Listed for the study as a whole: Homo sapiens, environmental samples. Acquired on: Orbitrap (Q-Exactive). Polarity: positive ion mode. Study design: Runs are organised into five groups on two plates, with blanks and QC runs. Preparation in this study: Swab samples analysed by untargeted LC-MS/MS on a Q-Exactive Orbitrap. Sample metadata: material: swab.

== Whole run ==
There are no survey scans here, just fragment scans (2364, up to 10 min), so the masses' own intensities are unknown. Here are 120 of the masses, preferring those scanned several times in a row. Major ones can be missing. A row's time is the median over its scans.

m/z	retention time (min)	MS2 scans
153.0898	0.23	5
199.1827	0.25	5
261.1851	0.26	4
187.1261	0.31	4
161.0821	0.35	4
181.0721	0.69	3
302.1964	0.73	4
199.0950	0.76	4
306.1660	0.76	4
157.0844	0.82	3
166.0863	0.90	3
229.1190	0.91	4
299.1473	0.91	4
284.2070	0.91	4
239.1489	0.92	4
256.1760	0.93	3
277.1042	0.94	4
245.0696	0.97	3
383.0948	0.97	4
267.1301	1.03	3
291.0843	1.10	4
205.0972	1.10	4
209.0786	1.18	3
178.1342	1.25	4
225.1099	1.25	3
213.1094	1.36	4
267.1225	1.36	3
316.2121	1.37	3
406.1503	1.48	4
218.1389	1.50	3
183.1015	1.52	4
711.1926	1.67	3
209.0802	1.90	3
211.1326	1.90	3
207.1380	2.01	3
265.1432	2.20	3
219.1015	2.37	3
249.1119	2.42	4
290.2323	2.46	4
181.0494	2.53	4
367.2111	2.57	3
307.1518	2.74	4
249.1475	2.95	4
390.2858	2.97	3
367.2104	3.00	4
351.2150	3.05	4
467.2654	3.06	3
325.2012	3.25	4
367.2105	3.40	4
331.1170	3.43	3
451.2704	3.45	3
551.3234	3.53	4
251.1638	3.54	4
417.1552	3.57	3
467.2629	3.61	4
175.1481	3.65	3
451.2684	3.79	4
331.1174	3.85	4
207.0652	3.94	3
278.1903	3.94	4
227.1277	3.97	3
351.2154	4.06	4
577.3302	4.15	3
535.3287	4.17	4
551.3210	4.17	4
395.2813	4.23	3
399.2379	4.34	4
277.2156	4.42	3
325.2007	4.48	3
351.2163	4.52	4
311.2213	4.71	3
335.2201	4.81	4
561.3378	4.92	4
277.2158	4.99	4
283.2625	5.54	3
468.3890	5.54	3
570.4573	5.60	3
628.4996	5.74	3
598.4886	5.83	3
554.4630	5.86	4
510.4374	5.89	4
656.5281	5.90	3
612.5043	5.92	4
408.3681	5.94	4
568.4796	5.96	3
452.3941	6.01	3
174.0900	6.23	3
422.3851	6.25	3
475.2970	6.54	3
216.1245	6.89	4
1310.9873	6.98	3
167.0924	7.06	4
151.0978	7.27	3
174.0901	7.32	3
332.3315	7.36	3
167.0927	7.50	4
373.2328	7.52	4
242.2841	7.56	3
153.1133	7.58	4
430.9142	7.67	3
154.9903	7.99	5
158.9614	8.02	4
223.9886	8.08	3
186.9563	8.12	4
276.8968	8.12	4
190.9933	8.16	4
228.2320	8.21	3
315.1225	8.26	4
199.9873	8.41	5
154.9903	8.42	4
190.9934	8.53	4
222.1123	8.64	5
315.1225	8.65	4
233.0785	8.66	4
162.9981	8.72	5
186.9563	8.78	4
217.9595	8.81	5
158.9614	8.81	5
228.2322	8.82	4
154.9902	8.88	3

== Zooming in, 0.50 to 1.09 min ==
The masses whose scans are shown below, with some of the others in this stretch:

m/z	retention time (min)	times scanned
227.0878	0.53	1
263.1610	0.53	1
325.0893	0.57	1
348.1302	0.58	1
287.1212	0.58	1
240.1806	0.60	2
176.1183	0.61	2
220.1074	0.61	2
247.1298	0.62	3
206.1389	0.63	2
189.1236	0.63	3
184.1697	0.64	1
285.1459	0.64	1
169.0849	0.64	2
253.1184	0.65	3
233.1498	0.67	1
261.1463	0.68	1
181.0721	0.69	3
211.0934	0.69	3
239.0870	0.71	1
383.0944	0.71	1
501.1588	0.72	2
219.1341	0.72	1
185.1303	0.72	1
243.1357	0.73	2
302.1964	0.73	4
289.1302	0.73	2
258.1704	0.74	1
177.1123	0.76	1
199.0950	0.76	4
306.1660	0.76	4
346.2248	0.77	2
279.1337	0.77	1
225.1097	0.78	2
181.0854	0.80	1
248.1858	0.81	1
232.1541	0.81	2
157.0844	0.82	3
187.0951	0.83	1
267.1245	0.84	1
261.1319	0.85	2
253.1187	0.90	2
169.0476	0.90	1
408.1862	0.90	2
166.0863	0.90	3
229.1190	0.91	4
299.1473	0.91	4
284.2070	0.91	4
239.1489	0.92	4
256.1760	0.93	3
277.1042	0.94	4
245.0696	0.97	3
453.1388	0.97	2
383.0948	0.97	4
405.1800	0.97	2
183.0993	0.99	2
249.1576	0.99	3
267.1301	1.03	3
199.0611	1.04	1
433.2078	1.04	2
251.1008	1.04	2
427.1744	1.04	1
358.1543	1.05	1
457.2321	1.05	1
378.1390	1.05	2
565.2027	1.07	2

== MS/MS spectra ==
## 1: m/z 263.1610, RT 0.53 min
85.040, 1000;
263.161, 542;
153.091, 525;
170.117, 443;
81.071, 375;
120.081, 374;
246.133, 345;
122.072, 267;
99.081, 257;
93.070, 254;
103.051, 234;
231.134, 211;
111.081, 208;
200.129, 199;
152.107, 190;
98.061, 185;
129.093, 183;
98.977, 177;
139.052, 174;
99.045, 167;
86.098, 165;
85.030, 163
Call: Ranked ion formulas (unconfirmed): C11H23N2O5+, score 0.66. Under C11H23N2O5+: assigned ions: 246.133 C11H20NO5+, 231.134 C10H19N2O4+, 200.129 C10H18NO3+, 170.117 C9H16NO2+, 153.091 C9H13O2+, 152.107 C9H14NO+, 120.081 C8H10N+, 111.081 C7H11O+, 103.051 C3H7N2O2+, 99.081 C6H11O+, 93.070 C7H9+, 85.040 C3H5N2O+, 81.071 C6H9+. Mass differences fit CH4O to 231.134.

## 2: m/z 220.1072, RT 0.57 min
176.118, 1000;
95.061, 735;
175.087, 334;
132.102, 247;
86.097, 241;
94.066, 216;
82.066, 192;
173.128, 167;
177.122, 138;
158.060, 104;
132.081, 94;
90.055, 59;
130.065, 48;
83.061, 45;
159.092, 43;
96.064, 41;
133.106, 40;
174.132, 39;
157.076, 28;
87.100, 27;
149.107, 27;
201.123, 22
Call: Ion C11H14N3O2+, likely [M+H]+ of C11H13N3O2; structure open.
Peak formulas, by exact mass:
  m/z 82.066 C5H8N+
  m/z 83.061 C4H7N2+
  m/z 90.055 C3H8NO2+
  m/z 94.066 C6H8N+
  m/z 95.061 C5H7N2+
  m/z 130.065 C9H8N+ (loss of C2H6N2O2)
  m/z 132.081 C9H10N+ (loss of C2H4N2O2)
  m/z 158.060 C10H8NO+ (loss of CH6N2O)
  m/z 159.092 C10H11N2+ (loss of CH3NO2)
  m/z 175.087 C10H11N2O+ (loss of CH3NO)
  m/z 176.118 C10H14N3+ (loss of CO2)

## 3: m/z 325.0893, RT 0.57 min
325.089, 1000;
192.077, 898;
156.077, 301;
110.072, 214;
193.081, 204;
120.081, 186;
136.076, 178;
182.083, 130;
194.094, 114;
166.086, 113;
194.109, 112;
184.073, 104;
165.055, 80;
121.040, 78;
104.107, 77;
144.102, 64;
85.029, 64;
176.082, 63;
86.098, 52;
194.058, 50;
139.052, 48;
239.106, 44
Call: Fragments with one fitting formula: 156.077 C6H10N3O2+, 136.076 C8H10NO+, 120.081 C8H10N+, 104.107 C5H14NO+, 85.029 C4H5O2+.

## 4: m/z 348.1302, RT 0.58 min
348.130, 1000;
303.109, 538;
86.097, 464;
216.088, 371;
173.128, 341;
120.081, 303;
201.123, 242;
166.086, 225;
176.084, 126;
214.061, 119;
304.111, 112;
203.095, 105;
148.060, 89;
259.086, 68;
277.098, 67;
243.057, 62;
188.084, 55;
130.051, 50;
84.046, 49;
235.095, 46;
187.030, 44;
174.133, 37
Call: Tentatively Kinetin Riboside, OCC1OC(n2cnc3c(NCc4ccco4)ncnc32)C(O)C1O (C15H17N5O5, [M+H]+).
Peak formulas, by exact mass:
  m/z 86.097 C5H12N+
  m/z 120.081 C8H10N+
  m/z 148.060 C5H10NO4+
  m/z 166.086 C9H12NO2+
  m/z 176.084 C11H12O2+•
  m/z 214.061 C11H8N3O2+
  m/z 216.088 C10H10N5O+
  m/z 259.086 C15H9N5+•
  m/z 303.109 C14H15N4O4+ (loss of CH3NO)
  m/z 348.130 precursor
Candidates for C15H17N5O5 [M+H]+, with the chance of each:
  Kinetin Riboside, OCC1OC(n2cnc3c(NCc4ccco4)ncnc32)C(O)C1O 0.52
  not listed 0.48

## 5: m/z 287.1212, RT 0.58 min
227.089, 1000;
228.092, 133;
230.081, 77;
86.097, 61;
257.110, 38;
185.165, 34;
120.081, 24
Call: Ranked ion formulas (unconfirmed): C16H19N2OS+, score 0.40; C10H20N2NaO6+, score 0.10. Fragments with one fitting formula: 86.097 C5H12N+.

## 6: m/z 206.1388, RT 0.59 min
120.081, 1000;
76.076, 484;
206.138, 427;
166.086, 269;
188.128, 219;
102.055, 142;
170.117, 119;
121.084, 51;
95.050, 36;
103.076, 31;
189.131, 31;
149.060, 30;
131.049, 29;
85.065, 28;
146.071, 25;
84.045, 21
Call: Likely Dexpanthenol, CC(C)(CO)C(O)C(=O)NCCCO (C9H19NO4, [M+H]+).
Peak formulas, by exact mass:
  m/z 76.076 C3H10NO+
  m/z 102.055 C4H8NO2+ from *C(=O)NCCCO
  m/z 120.081 C8H10N+
  m/z 170.117 C9H16NO2+ (loss of 2 H2O)
  m/z 188.128 C9H18NO3+ (loss of H2O)
  m/z 206.138 precursor
Candidates for C9H19NO4 [M+H]+, with the chance of each:
  Dexpanthenol, CC(C)(CO)C(O)C(=O)NCCCO 0.74
  not listed 0.26

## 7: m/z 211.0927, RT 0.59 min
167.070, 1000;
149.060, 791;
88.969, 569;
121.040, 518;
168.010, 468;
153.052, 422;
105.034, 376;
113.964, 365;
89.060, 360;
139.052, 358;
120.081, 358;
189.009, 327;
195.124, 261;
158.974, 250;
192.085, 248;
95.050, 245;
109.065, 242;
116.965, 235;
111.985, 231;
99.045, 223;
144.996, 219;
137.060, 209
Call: Fragments with one fitting formula: 99.045 C5H7O2+, 89.060 C4H9O2+.

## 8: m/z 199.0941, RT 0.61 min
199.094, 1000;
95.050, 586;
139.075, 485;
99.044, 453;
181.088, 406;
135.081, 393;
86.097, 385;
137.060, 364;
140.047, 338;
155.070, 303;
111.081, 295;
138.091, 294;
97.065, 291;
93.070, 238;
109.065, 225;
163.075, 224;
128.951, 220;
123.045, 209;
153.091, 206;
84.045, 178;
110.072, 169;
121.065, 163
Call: Fragments with one fitting formula: 155.070 C8H11O3+, 123.045 C7H7O2+.

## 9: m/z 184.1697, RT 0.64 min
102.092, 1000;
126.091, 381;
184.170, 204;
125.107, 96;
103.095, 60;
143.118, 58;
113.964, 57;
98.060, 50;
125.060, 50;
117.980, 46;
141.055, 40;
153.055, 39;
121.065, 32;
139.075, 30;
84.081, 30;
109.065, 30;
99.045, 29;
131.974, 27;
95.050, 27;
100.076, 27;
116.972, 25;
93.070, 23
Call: Ion C11H22NO+, likely [M+H]+ of C11H21NO; structure open.
Peak formulas, by exact mass:
  m/z 98.060 C5H8NO+ (loss of C6H14)
  m/z 102.092 C5H12NO+ (loss of C6H10)
  m/z 126.091 C7H12NO+ (loss of C4H10)
  m/z 184.170 precursor

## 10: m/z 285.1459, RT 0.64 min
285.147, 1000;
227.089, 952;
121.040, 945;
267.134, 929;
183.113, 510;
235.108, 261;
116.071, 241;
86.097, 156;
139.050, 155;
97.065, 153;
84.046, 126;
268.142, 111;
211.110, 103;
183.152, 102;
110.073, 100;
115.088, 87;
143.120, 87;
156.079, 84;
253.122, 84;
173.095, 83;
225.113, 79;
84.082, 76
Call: Fragments with one fitting formula: 139.050 C6H7N2O2+, 116.071 C5H10NO2+, 97.065 C6H9O+, 86.097 C5H12N+.

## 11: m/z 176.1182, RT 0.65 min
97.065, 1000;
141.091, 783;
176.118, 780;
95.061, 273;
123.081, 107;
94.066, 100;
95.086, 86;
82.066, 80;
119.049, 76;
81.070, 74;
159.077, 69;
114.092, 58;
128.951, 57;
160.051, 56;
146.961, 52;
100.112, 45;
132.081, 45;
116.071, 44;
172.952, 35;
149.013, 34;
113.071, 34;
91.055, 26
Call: Ion formula probably C10H14N3+. A better scan would help confirm this. Much of the strong signal is not assigned to this ion.

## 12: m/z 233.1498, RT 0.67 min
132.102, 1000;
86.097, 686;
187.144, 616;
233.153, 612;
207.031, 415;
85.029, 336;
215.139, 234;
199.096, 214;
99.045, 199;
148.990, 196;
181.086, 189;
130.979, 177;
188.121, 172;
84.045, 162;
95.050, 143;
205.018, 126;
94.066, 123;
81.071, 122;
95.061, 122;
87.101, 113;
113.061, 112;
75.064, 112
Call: Mass differences fit H2O to 215.139, CH2O2 to 187.144. Fragments with one fitting formula: 132.102 C6H14NO2+, 99.045 C5H7O2+, 95.050 C6H7O+, 86.097 C5H12N+, 85.029 C4H5O2+, 84.045 C4H6NO+, 81.071 C6H9+.

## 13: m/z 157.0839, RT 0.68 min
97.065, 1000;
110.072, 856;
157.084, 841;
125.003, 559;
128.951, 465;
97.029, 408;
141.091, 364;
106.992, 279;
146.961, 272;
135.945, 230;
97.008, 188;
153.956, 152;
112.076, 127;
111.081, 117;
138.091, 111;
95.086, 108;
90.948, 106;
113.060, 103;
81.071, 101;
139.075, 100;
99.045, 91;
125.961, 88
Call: Ion formula probably C6H14NaO3+. This spectrum alone may not be enough to confirm it. Much of the strong signal is not assigned to this ion.

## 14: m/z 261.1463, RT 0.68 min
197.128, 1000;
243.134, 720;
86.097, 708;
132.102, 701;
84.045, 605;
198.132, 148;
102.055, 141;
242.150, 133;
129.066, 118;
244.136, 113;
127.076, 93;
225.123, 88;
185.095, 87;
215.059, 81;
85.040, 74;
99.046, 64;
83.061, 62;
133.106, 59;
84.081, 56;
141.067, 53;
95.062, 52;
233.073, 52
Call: Tentatively Glu-Leu, CC(C)CC(NC(=O)C(N)CCC(=O)O)C(=O)O or a related isomer (C11H20N2O5, [M+H]+). Likely class: Carboxylic acids and derivatives.
Peak formulas, by exact mass:
  m/z 83.061 C4H7N2+
  m/z 84.045 C4H6NO+
  m/z 84.081 C5H10N+
  m/z 85.040 C3H5N2O+
  m/z 86.097 C5H12N+
  m/z 102.055 C4H8NO2+
  m/z 127.076 C7H11O2+
  m/z 129.066 C5H9N2O2+
  m/z 132.102 C6H14NO2+
  m/z 197.128 C10H17N2O2+ (loss of CH2O2 + H2O)
  m/z 225.123 C11H17N2O3+ (loss of 2 H2O)
  m/z 243.134 C11H19N2O4+ (loss of H2O)
Candidates for C11H20N2O5 [M+H]+, with the chance of each:
  Glu-Leu, CC(C)CC(NC(=O)C(N)CCC(=O)O)C(=O)O 0.41
  not listed 0.59

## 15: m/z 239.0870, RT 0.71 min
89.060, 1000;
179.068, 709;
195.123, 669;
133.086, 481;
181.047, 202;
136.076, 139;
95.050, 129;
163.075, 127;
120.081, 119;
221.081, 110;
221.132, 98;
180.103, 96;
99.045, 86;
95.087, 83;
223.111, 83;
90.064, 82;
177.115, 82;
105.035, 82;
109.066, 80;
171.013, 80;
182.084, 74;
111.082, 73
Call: Fragments with one fitting formula: 120.081 C8H10N+, 95.050 C6H7O+.

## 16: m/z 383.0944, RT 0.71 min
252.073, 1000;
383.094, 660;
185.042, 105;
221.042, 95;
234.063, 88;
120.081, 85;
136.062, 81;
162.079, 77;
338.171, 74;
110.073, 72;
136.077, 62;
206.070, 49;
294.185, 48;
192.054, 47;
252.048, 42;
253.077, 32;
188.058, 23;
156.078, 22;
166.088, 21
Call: Ion formula probably C15H20NaO10+. Much of the strong signal is not assigned to this ion.

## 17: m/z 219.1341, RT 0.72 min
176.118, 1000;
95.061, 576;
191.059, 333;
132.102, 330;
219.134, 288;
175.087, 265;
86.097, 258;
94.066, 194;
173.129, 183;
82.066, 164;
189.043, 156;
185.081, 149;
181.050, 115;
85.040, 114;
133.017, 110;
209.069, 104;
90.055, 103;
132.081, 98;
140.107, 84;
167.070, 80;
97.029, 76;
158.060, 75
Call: Ion formula probably C9H19N2O4+.

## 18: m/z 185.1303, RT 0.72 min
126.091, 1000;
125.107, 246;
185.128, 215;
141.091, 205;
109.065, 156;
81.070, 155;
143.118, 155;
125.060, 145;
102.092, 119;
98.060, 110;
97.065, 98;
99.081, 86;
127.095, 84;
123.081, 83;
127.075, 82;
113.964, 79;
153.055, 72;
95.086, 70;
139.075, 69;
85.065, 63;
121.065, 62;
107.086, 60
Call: Ion C9H17N2O2+, likely [M+H]+ of C9H16N2O2; structure open.
Peak formulas, by exact mass:
  m/z 81.070 C6H9+
  m/z 85.065 C5H9O+
  m/z 95.086 C7H11+ (loss of C2H6N2O2)
  m/z 97.065 C6H9O+ (loss of C3H8N2O)
  m/z 98.060 C5H8NO+ (loss of C4H9NO)
  m/z 99.081 C6H11O+ (loss of C3H6N2O)
  m/z 102.092 C5H12NO+ (loss of C4H5NO)
  m/z 107.086 C8H11+ (loss of CH6N2O2)
  m/z 109.065 C7H9O+ (loss of C2H8N2O)
  m/z 121.065 C8H9O+
  m/z 125.060 C7H9O2+ (loss of C2H8N2)
  m/z 126.091 C7H12NO+ (loss of C2H5NO)
  m/z 127.075 C7H11O2+ (loss of C2H6N2)
  m/z 139.075 C8H11O2+ (loss of CH6N2)
  m/z 141.091 C8H13O2+ (loss of CH4N2)
  m/z 143.118 C7H15N2O+ (loss of C2H2O)
  m/z 185.128 precursor
Candidates for C9H16N2O2 [M+H]+, with the chance of each:
  N-[3-(2-oxopyrrolidin-1-yl)propyl]acetamide, CC(=O)NCCCN1CCCC1=O 0.10
  not listed 0.90

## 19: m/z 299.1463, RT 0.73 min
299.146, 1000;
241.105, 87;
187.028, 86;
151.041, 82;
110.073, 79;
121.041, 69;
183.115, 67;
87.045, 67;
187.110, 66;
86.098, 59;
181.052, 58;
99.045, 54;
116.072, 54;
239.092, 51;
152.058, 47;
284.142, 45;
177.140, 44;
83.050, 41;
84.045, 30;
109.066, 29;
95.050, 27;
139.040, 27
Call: Not annotated.

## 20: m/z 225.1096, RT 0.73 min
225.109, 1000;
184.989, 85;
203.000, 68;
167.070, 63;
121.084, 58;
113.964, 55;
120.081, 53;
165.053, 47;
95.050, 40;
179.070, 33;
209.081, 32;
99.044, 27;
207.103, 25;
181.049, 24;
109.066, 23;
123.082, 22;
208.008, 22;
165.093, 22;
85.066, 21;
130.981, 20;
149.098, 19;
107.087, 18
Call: Fragments with one fitting formula: 120.081 C8H10N+, 99.044 C5H7O2+.

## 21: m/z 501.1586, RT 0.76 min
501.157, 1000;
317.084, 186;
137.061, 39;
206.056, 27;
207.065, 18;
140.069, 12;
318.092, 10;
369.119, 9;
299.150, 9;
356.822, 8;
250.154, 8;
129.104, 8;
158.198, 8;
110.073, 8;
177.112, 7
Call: Tentatively COc1cc(OC)c(OC2OC(COC3OCC(O)(CO)C3O)C(O)C(O)C2O)c(OC)c1 or a related isomer (C20H30O13, [M+Na]+). Likely class: Organooxygen compounds.
Peak formulas, by exact mass:
  m/z 177.112 C8H17O4+
  m/z 207.065 C11H11O4+
  m/z 299.150 C15H23O6+
  m/z 317.084 C11H18NaO9+
  m/z 369.119 C17H21O9+
  m/z 501.157 precursor

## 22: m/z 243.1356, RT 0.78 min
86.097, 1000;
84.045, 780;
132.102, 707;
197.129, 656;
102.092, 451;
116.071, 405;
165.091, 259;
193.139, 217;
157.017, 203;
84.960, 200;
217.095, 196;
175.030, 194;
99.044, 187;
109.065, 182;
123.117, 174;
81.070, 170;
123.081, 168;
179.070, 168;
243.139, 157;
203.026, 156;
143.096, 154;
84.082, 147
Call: Appears at about the same time as scan 14, and the two masses fit one molecule, C11H20N2O5, as [M+H]+ there and [M+H-H2O]+ here. Going by this scan only: Fragments with one fitting formula: 132.102 C6H14NO2+, 123.117 C9H15+, 116.071 C5H10NO2+, 109.065 C7H9O+, 102.092 C5H12NO+, 99.044 C5H7O2+, 86.097 C5H12N+, 84.045 C4H6NO+, 81.070 C6H9+.

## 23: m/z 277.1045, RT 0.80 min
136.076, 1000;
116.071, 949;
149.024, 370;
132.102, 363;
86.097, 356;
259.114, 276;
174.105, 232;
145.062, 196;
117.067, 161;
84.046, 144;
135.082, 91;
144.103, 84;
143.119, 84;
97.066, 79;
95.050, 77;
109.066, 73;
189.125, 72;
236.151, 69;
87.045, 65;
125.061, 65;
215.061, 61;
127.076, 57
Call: Mass differences fit C5H8O4 to 145.062. Fragments with one fitting formula: 143.119 C7H15N2O+, 136.076 C8H10NO+, 132.102 C6H14NO2+, 127.076 C7H11O2+, 116.071 C5H10NO2+, 86.097 C5H12N+.

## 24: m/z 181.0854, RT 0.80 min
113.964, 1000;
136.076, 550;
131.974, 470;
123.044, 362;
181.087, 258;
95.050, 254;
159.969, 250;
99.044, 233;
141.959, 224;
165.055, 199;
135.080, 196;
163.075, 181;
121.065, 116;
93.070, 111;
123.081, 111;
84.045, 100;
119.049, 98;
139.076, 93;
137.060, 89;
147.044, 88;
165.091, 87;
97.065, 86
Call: Ion formula probably C10H13O3+.

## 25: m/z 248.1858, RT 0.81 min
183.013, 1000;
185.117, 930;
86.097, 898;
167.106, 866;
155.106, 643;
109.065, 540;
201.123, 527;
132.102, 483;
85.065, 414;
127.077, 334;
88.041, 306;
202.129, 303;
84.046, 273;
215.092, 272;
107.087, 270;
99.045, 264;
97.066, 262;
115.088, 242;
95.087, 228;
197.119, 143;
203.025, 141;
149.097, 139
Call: Ion formula probably C12H26NO4+. A better scan would help confirm this.

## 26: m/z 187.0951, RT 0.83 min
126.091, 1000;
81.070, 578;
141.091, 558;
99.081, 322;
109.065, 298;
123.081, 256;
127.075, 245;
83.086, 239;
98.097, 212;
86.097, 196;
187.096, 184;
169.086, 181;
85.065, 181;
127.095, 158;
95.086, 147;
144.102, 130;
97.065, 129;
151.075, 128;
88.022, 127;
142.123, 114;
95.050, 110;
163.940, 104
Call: Mass differences fit H2O to 169.086, 2 H2O to 151.075, CH2O2 to 141.091. Fragments with one fitting formula: 127.075 C7H11O2+, 126.091 C7H12NO+, 109.065 C7H9O+, 99.081 C6H11O+, 97.065 C6H9O+, 95.086 C7H11+, 95.050 C6H7O+, 85.065 C5H9O+, 83.086 C6H11+, 81.070 C6H9+.

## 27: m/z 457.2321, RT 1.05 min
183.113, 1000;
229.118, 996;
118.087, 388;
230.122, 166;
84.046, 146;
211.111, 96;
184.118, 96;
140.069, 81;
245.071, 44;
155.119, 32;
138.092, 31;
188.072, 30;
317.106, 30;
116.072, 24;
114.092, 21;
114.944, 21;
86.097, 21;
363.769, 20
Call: Ion formula probably C20H33N4O8+. Likely class: Carboxylic acids and derivatives.
Peak formulas, by exact mass:
  m/z 118.087 C5H12NO2+
  m/z 183.113 C9H15N2O2+
  m/z 229.118 C10H17N2O4+
  m/z 245.071 C16H9N2O+

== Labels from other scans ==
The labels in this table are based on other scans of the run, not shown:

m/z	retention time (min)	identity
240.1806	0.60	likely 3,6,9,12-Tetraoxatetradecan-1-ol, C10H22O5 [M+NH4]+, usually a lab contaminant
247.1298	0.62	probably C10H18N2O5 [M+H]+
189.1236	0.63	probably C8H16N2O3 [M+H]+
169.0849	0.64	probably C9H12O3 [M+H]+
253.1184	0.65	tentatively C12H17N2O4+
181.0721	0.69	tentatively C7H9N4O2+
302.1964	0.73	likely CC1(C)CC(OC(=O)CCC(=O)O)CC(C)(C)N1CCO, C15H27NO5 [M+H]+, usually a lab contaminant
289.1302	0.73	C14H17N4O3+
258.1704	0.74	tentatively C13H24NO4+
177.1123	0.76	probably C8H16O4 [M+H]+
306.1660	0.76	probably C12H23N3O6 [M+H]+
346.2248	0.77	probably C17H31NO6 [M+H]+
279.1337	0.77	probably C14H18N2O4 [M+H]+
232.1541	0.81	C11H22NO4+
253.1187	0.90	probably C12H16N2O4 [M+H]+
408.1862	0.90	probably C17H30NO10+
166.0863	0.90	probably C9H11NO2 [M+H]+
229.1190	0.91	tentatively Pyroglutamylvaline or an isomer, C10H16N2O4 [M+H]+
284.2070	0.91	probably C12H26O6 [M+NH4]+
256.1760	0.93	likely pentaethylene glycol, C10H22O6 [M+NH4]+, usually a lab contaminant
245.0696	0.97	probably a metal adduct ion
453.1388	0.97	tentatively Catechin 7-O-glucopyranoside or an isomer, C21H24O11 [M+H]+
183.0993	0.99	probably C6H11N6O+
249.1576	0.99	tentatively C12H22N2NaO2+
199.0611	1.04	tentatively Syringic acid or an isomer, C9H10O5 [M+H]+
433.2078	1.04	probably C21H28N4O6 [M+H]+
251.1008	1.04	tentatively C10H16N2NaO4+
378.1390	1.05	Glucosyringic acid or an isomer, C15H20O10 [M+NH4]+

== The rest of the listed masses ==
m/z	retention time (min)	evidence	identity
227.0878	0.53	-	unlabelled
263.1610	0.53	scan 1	unlabelled
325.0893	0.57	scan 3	unlabelled
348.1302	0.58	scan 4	tentatively Kinetin Riboside, C15H17N5O5 [M+H]+
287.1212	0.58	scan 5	unlabelled
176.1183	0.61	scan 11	tentatively C10H14N3+ (the spectrum may be mixed)
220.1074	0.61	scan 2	probably C11H13N3O2 [M+H]+
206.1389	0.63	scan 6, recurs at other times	likely Dexpanthenol, C9H19NO4 [M+H]+ (perhaps background, or a peak's tail)
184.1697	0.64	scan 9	probably C11H21NO [M+H]+
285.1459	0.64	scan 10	unlabelled
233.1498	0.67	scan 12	unlabelled
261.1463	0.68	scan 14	tentatively Glu-Leu or an isomer, C11H20N2O5 [M+H]+
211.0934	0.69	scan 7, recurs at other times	unlabelled (perhaps background, or a peak's tail)
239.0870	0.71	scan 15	unlabelled
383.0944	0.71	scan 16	tentatively C15H20NaO10+ (the spectrum may be mixed)
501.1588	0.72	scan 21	tentatively COc1cc(OC)c(OC2OC(COC3OCC(O)(CO)C3O)C(O)C(O)C2O)c(OC)c1 or an isomer, C20H30O13 [M+Na]+
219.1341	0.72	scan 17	tentatively C9H19N2O4+
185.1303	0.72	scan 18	probably C9H16N2O2 [M+H]+
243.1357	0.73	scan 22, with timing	probably [M+H-H2O]+ of the molecule that gives 261.1463 (tentatively Glu-Leu or an isomer)
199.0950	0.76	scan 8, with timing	probably [M+Na]+ of the molecule that gives 177.1123 (C8H16O4)
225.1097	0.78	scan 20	unlabelled
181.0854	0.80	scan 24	tentatively C10H13O3+
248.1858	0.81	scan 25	tentatively C12H26NO4+
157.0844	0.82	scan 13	tentatively C6H14NaO3+ (the spectrum may be mixed)
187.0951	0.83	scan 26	unlabelled
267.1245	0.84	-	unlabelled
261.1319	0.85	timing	probably [M+Na]+ of the molecule that gives 256.1760 (likely pentaethylene glycol), usually a lab contaminant
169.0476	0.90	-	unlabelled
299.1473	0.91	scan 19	unlabelled
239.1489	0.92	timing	probably [M+H]+ of the molecule that gives 256.1760 (likely pentaethylene glycol), usually a lab contaminant
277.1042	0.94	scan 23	unlabelled
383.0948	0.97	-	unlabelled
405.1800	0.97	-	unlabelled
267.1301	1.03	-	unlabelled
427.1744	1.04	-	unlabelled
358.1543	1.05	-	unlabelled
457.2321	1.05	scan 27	tentatively C20H33N4O8+
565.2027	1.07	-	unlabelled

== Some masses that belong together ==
- At 0.68 min, 2 masses probably come from one molecule, tentatively Glu-Leu or an isomer (C11H20N2O5): 261.1463 [M+H]+ and 243.1357 [M+H-H2O]+.
- At 0.76 min, 2 masses probably come from one molecule, C8H16O4: 177.1123 [M+H]+ and 199.0950 [M+Na]+.
- At 0.93 min, 3 masses probably come from one molecule, likely pentaethylene glycol (C10H22O6), usually a lab contaminant: 256.1760 [M+NH4]+, 239.1489 [M+H]+ and 261.1319 [M+Na]+.